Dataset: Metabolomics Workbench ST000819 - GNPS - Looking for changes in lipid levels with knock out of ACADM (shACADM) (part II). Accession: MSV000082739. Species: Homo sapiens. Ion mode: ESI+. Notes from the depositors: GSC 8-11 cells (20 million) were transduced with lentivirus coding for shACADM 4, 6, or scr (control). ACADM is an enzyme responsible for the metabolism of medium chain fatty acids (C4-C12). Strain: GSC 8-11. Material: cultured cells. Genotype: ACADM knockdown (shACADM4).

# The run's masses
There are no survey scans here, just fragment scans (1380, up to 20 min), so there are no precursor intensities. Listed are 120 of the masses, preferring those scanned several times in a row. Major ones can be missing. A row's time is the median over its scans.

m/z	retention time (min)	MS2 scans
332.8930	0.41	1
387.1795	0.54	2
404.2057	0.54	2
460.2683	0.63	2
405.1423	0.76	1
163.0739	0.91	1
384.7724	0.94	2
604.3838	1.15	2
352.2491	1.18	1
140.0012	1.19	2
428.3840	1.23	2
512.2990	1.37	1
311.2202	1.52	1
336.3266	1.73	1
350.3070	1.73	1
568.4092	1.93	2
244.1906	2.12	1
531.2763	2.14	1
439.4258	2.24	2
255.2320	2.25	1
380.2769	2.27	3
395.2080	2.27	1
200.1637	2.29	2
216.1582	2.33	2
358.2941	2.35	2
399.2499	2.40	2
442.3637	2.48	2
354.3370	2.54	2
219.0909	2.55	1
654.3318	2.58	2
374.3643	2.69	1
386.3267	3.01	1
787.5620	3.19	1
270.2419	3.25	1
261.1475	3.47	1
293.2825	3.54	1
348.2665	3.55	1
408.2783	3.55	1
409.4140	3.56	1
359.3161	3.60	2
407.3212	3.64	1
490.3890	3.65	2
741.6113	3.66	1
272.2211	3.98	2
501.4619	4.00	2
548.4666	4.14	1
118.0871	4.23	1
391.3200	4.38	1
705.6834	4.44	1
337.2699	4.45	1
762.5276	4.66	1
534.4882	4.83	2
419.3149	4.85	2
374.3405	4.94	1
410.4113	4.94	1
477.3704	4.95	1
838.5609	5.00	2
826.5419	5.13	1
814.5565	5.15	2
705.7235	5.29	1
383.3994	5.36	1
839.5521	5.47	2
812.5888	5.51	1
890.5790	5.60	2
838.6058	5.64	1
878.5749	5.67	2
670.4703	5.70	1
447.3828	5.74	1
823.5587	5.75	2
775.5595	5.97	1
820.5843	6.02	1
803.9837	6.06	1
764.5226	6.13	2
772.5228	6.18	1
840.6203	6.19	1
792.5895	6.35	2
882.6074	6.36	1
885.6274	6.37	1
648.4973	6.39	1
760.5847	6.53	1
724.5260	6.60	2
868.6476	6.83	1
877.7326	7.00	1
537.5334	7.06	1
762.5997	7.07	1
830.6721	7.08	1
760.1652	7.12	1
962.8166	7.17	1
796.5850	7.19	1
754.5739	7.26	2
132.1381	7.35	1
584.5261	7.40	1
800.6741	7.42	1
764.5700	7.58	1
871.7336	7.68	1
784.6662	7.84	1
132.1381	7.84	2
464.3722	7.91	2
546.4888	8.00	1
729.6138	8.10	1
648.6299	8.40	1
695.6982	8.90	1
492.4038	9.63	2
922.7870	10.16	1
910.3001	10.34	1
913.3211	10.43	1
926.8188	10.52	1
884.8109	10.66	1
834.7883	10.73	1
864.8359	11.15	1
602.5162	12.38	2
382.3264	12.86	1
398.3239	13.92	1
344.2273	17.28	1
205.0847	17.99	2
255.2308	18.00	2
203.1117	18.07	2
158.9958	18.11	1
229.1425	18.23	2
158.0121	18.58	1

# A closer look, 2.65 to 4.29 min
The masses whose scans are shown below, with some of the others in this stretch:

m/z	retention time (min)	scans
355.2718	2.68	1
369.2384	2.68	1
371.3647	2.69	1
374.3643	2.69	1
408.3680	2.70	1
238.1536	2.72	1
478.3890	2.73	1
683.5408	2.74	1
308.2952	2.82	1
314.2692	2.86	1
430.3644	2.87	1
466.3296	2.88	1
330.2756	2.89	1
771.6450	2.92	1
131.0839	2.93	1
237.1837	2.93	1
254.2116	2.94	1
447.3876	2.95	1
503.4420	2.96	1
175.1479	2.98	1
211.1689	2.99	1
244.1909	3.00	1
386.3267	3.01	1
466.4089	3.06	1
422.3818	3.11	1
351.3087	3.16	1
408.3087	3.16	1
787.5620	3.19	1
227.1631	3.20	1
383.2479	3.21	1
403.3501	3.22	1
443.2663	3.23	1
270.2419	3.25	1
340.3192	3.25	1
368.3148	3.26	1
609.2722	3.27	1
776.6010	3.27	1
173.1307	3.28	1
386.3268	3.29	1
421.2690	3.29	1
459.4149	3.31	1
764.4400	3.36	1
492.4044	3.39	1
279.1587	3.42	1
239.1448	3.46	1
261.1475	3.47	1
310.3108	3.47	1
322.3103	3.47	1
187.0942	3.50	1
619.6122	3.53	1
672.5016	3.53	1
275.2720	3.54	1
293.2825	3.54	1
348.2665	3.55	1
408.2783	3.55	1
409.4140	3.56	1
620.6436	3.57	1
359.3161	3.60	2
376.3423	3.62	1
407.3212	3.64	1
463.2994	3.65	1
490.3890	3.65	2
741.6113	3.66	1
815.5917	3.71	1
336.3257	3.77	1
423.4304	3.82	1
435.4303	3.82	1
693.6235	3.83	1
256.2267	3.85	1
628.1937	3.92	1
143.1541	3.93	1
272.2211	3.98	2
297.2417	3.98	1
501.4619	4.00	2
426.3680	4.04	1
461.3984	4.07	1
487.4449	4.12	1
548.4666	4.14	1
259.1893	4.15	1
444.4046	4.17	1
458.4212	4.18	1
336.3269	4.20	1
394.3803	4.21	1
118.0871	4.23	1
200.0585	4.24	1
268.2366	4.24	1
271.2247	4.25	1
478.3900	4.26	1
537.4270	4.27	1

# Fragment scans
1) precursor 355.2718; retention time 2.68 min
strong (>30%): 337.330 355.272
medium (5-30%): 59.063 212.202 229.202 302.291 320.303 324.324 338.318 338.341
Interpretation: No formula scored well. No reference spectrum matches.

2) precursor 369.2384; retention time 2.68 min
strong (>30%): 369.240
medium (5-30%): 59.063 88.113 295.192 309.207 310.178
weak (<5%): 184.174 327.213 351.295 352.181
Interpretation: Small ions: 88.113 C5H14N+. Ranked ion formulas (unconfirmed): C19H33N2O5+, score 0.33. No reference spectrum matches.

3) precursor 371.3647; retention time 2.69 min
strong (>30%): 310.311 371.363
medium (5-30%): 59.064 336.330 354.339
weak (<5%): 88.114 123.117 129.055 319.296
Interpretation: Mass differences fit NH3 to 354.339. Ranked ion formulas (unconfirmed): C22H47N2O2+, score 0.54. The first would be C22H46N2O2 as [M+H]+. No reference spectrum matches.

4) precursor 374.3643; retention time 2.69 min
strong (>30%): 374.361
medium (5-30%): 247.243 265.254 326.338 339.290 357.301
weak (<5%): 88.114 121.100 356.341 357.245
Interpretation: No formula scored well. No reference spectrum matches.

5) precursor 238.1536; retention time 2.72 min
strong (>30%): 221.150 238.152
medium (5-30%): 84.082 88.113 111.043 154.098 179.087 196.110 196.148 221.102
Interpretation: Small ions: 88.113 C5H14N+, 84.082 C5H10N+. No formula scored well. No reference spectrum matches.

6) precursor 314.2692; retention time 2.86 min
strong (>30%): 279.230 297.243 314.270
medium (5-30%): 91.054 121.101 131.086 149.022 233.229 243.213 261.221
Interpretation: C18H36NO3+; most likely C18H32O3 as [M+NH4]+. No structure assigned.
Assigned peaks:
- 91.054 C7H7+
- 121.101 C9H13+
- 131.086 C10H11+
- 261.221 C18H29O+
- 279.230 C18H31O2+
- 297.243 C18H33O3+
- 314.270 precursor

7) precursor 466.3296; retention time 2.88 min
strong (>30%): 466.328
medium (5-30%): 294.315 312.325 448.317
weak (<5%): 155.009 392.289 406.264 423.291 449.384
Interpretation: C23H49NO6P+; most likely C23H48NO6P as [M+H]+. No structure assigned.
Assigned peaks:
- 294.315 C20H40N+
- 312.325 C20H42NO+
- 448.317 C23H47NO5P+
- 466.328 precursor

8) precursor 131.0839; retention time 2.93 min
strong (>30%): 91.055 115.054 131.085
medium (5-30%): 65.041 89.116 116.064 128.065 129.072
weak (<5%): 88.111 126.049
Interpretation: Small ions: 115.054 C9H7+. No formula scored well. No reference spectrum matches.

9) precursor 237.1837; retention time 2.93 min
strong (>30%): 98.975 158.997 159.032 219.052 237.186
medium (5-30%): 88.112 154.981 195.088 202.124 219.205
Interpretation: Small ions: 88.112 C5H14N+. No formula scored well. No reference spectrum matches.

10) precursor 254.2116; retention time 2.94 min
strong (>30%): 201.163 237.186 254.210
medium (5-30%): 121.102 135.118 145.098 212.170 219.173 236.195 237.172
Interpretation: Composition C15H28NO2+; not identified further.

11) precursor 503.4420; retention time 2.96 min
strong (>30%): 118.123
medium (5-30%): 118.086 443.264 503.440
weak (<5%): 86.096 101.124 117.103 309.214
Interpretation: Small ions: 118.123 C6H16NO+, 118.086 C5H12NO2+. Ranked ion formulas (unconfirmed): C28H59N2O5+, score 0.14. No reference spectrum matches.

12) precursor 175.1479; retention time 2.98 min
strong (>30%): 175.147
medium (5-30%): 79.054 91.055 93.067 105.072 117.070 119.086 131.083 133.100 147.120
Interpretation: Composition C13H19+; not identified further. This scan alone may not settle the call.

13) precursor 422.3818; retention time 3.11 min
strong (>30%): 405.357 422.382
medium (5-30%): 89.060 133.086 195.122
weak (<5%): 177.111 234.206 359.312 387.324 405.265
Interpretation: Tentatively 2-[2-[2-(2-pentadecoxyethoxy)ethoxy]ethoxy]ethanol, CCCCCCCCCCCCCCCOCCOCCOCCOCCO or a related isomer (C23H48O5, [M+NH4]+).
Assigned peaks:
- 195.122 C8H19O5+
- 405.357 C23H49O5+
- 422.382 precursor

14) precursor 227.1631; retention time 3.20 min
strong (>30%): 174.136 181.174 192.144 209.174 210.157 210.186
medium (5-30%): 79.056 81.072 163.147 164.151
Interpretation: Best ion formula, uncertain: C13H23O3+. The call may need more than this one scan. Much of the strong signal is not assigned to this ion.

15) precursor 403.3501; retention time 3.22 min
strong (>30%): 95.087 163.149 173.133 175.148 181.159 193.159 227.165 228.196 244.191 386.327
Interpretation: Small ions: 173.133 C13H17+, 163.149 C12H19+. No formula scored well. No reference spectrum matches.

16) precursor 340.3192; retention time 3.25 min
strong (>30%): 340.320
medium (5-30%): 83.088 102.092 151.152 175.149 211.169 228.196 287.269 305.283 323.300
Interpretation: Composition C21H42NO2+; not identified further. This scan alone may not settle the call.

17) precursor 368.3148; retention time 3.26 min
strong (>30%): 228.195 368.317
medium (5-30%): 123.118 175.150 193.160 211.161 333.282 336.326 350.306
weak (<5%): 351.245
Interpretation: Mass differences fit H2O to 350.306. Ranked ion formulas (unconfirmed): C22H42NO3+, score 0.90. The first would be C22H41NO3 as [M+H]+. If C22H42NO3+: fragment formulas: 350.306 C22H40NO2+, 228.195 C13H26NO2+, 123.118 C9H15+. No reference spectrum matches.

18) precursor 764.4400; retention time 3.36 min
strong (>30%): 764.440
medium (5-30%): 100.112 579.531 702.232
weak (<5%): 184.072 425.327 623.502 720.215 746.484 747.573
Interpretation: Small ions: 100.112 C6H14N+. No formula scored well. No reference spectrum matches.

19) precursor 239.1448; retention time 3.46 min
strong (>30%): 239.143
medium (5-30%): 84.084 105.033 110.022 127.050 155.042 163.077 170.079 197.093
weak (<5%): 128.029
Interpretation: No formula scored well. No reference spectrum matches.

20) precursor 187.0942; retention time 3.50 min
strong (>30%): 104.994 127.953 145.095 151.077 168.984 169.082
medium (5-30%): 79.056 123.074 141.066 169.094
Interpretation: Mass differences fit H2O to 169.082. Small ions: 141.066 C6H9N2O2+. No formula scored well. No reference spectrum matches.

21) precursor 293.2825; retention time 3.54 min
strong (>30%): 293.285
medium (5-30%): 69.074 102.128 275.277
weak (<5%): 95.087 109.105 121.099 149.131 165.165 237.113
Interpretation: Composition C20H37O+; not identified further. This scan alone may not settle the call.

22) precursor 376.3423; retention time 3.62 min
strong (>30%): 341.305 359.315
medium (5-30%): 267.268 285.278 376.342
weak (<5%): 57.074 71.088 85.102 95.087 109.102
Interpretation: C21H46NO4+; most likely C21H42O4 as [M+NH4]+. No structure assigned. Likely class: Glycerolipids.
Assigned peaks:
- 267.268 C18H35O+
- 285.278 C18H37O2+
- 341.305 C21H41O3+
- 359.315 C21H43O4+
- 376.342 precursor

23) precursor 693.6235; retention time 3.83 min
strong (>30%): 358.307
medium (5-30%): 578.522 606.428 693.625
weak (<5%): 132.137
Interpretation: Best ion formula, uncertain: C44H82N2NaO2+. Another ion of the same compound would help confirm this.
Assigned peaks:
- 358.307 C22H41NNaO+
- 693.625 precursor

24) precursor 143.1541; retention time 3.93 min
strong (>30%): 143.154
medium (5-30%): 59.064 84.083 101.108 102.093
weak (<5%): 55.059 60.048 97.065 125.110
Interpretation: Best ion formula, uncertain: C8H19N2+. The call may need more than this one scan.

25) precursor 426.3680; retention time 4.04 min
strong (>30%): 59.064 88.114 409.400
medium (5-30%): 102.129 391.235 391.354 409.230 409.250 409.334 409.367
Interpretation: Small ions: 102.129 C6H16N+. No formula scored well. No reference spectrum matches.

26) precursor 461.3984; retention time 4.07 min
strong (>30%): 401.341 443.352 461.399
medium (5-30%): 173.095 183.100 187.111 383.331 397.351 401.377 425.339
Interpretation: Mass differences fit C2H4O2 to 401.377. No formula scored well. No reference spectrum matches.

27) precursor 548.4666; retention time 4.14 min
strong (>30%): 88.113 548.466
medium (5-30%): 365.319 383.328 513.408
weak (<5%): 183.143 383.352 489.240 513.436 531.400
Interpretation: Best ion formula, uncertain: C34H62NO4+.

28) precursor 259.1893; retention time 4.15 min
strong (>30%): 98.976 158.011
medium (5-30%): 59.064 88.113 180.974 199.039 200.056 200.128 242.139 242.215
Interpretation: Small ions: 88.113 C5H14N+. No formula scored well. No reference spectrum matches.

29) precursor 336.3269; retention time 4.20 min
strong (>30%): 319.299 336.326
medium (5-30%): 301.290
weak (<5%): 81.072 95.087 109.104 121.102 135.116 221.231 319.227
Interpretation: Composition C22H42NO+; not identified further. This scan alone may not settle the call.
Assigned peaks:
- 121.102 C9H13+
- 135.116 C10H15+
- 301.290 C22H37+
- 319.299 C22H39O+
- 336.326 precursor

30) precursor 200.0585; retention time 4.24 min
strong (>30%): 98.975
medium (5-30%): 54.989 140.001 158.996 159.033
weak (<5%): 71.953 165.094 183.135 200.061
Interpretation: Likely calcium adduct ion: CaC7H14NO3+.

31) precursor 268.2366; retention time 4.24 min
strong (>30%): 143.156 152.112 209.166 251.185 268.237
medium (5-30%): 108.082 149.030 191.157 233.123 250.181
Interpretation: No formula scored well. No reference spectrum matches.

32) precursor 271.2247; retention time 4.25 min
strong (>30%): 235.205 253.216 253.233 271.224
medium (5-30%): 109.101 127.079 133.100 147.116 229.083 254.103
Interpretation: Small ions: 109.101 C8H13+. No formula scored well. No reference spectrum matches.

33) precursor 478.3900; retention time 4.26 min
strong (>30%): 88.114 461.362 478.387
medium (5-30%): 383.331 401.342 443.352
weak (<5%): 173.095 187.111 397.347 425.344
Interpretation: Best ion formula, uncertain: C29H52NO4+.
Assigned peaks:
- 383.331 C27H43O+
- 397.347 C28H45O+
- 401.342 C27H45O2+
- 425.344 C29H45O2+
- 443.352 C29H47O3+
- 461.362 C29H49O4+
- 478.387 precursor

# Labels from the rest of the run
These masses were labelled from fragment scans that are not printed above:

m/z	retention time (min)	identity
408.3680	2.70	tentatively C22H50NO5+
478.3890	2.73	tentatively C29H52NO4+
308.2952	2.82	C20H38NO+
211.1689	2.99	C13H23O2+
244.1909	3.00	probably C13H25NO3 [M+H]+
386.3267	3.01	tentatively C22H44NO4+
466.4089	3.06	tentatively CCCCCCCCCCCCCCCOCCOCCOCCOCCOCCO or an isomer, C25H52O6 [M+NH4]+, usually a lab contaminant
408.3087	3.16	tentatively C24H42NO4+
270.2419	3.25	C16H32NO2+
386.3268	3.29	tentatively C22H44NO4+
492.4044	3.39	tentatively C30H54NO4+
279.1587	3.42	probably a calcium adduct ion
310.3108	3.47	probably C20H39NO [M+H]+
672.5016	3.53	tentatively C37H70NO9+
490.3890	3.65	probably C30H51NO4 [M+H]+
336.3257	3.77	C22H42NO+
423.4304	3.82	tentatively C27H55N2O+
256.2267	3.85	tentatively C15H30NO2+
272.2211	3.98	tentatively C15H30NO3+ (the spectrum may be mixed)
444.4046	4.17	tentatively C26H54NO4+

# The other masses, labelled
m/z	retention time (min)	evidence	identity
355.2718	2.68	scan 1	unlabelled
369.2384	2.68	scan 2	unlabelled
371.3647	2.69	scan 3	unlabelled
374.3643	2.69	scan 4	unlabelled
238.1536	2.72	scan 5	unlabelled
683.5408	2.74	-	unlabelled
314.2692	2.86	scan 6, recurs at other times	probably C18H32O3 [M+NH4]+ (perhaps background, or a peak's tail)
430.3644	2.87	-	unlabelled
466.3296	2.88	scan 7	probably C23H48NO6P [M+H]+
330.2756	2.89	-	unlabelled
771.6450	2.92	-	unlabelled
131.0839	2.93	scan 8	unlabelled
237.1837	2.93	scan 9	unlabelled
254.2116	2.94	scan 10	probably C15H28NO2+
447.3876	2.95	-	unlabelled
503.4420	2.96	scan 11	unlabelled
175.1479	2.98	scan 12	probably C13H19+
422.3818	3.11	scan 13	tentatively 2-[2-[2-(2-pentadecoxyethoxy)ethoxy]ethoxy]ethanol or an isomer, C23H48O5 [M+NH4]+, usually a lab contaminant
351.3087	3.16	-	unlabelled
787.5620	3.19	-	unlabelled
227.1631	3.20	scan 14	tentatively C13H23O3+ (the spectrum may be mixed)
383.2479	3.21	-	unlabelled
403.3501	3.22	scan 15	unlabelled
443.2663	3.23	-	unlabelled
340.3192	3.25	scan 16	probably C21H42NO2+
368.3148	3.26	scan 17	unlabelled
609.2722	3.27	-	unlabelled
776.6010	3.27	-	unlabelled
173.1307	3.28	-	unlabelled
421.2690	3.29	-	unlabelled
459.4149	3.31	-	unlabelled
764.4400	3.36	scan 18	unlabelled
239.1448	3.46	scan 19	unlabelled
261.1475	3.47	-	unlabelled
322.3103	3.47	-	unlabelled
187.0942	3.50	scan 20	unlabelled
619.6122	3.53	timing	probably [2M+H]+ of the molecule that gives 310.3108 (C20H39NO)
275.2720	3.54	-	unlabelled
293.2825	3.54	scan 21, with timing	probably [M+H-NH3]+ of the molecule that gives 310.3108 (C20H39NO)
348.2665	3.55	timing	probably [M+K]+ of the molecule that gives 310.3108 (C20H39NO)
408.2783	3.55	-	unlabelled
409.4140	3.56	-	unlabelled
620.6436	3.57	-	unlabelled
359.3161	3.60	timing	probably [M+H]+ of the molecule that gives 376.3423 (C21H42O4)
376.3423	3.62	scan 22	probably C21H42O4 [M+NH4]+
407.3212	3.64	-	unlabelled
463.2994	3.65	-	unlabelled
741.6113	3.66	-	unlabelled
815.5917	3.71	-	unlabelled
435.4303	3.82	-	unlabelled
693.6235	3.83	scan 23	tentatively C44H82N2NaO2+
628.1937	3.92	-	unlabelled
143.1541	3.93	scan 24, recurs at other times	tentatively C8H19N2+ (perhaps background, or a peak's tail)
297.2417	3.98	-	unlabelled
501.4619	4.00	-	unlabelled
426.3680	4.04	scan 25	unlabelled
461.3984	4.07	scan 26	unlabelled
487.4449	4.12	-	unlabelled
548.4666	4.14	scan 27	tentatively C34H62NO4+
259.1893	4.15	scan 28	unlabelled
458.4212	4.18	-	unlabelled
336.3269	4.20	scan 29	probably C22H42NO+
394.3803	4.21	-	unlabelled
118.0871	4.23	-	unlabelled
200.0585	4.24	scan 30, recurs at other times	probably a calcium adduct ion (perhaps background, or a peak's tail)
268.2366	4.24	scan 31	unlabelled
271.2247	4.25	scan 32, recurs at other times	unlabelled (perhaps background, or a peak's tail)
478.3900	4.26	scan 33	tentatively C29H52NO4+
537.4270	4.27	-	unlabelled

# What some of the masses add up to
- At 3.47 min, 4 masses probably come from one molecule, C20H39NO: 310.3108 [M+H]+, 348.2665 [M+K]+, 619.6122 [2M+H]+ and 293.2825 [M+H-NH3]+.
- At 3.62 min, 2 masses probably come from one molecule, C21H42O4: 376.3423 [M+NH4]+ and 359.3161 [M+H]+.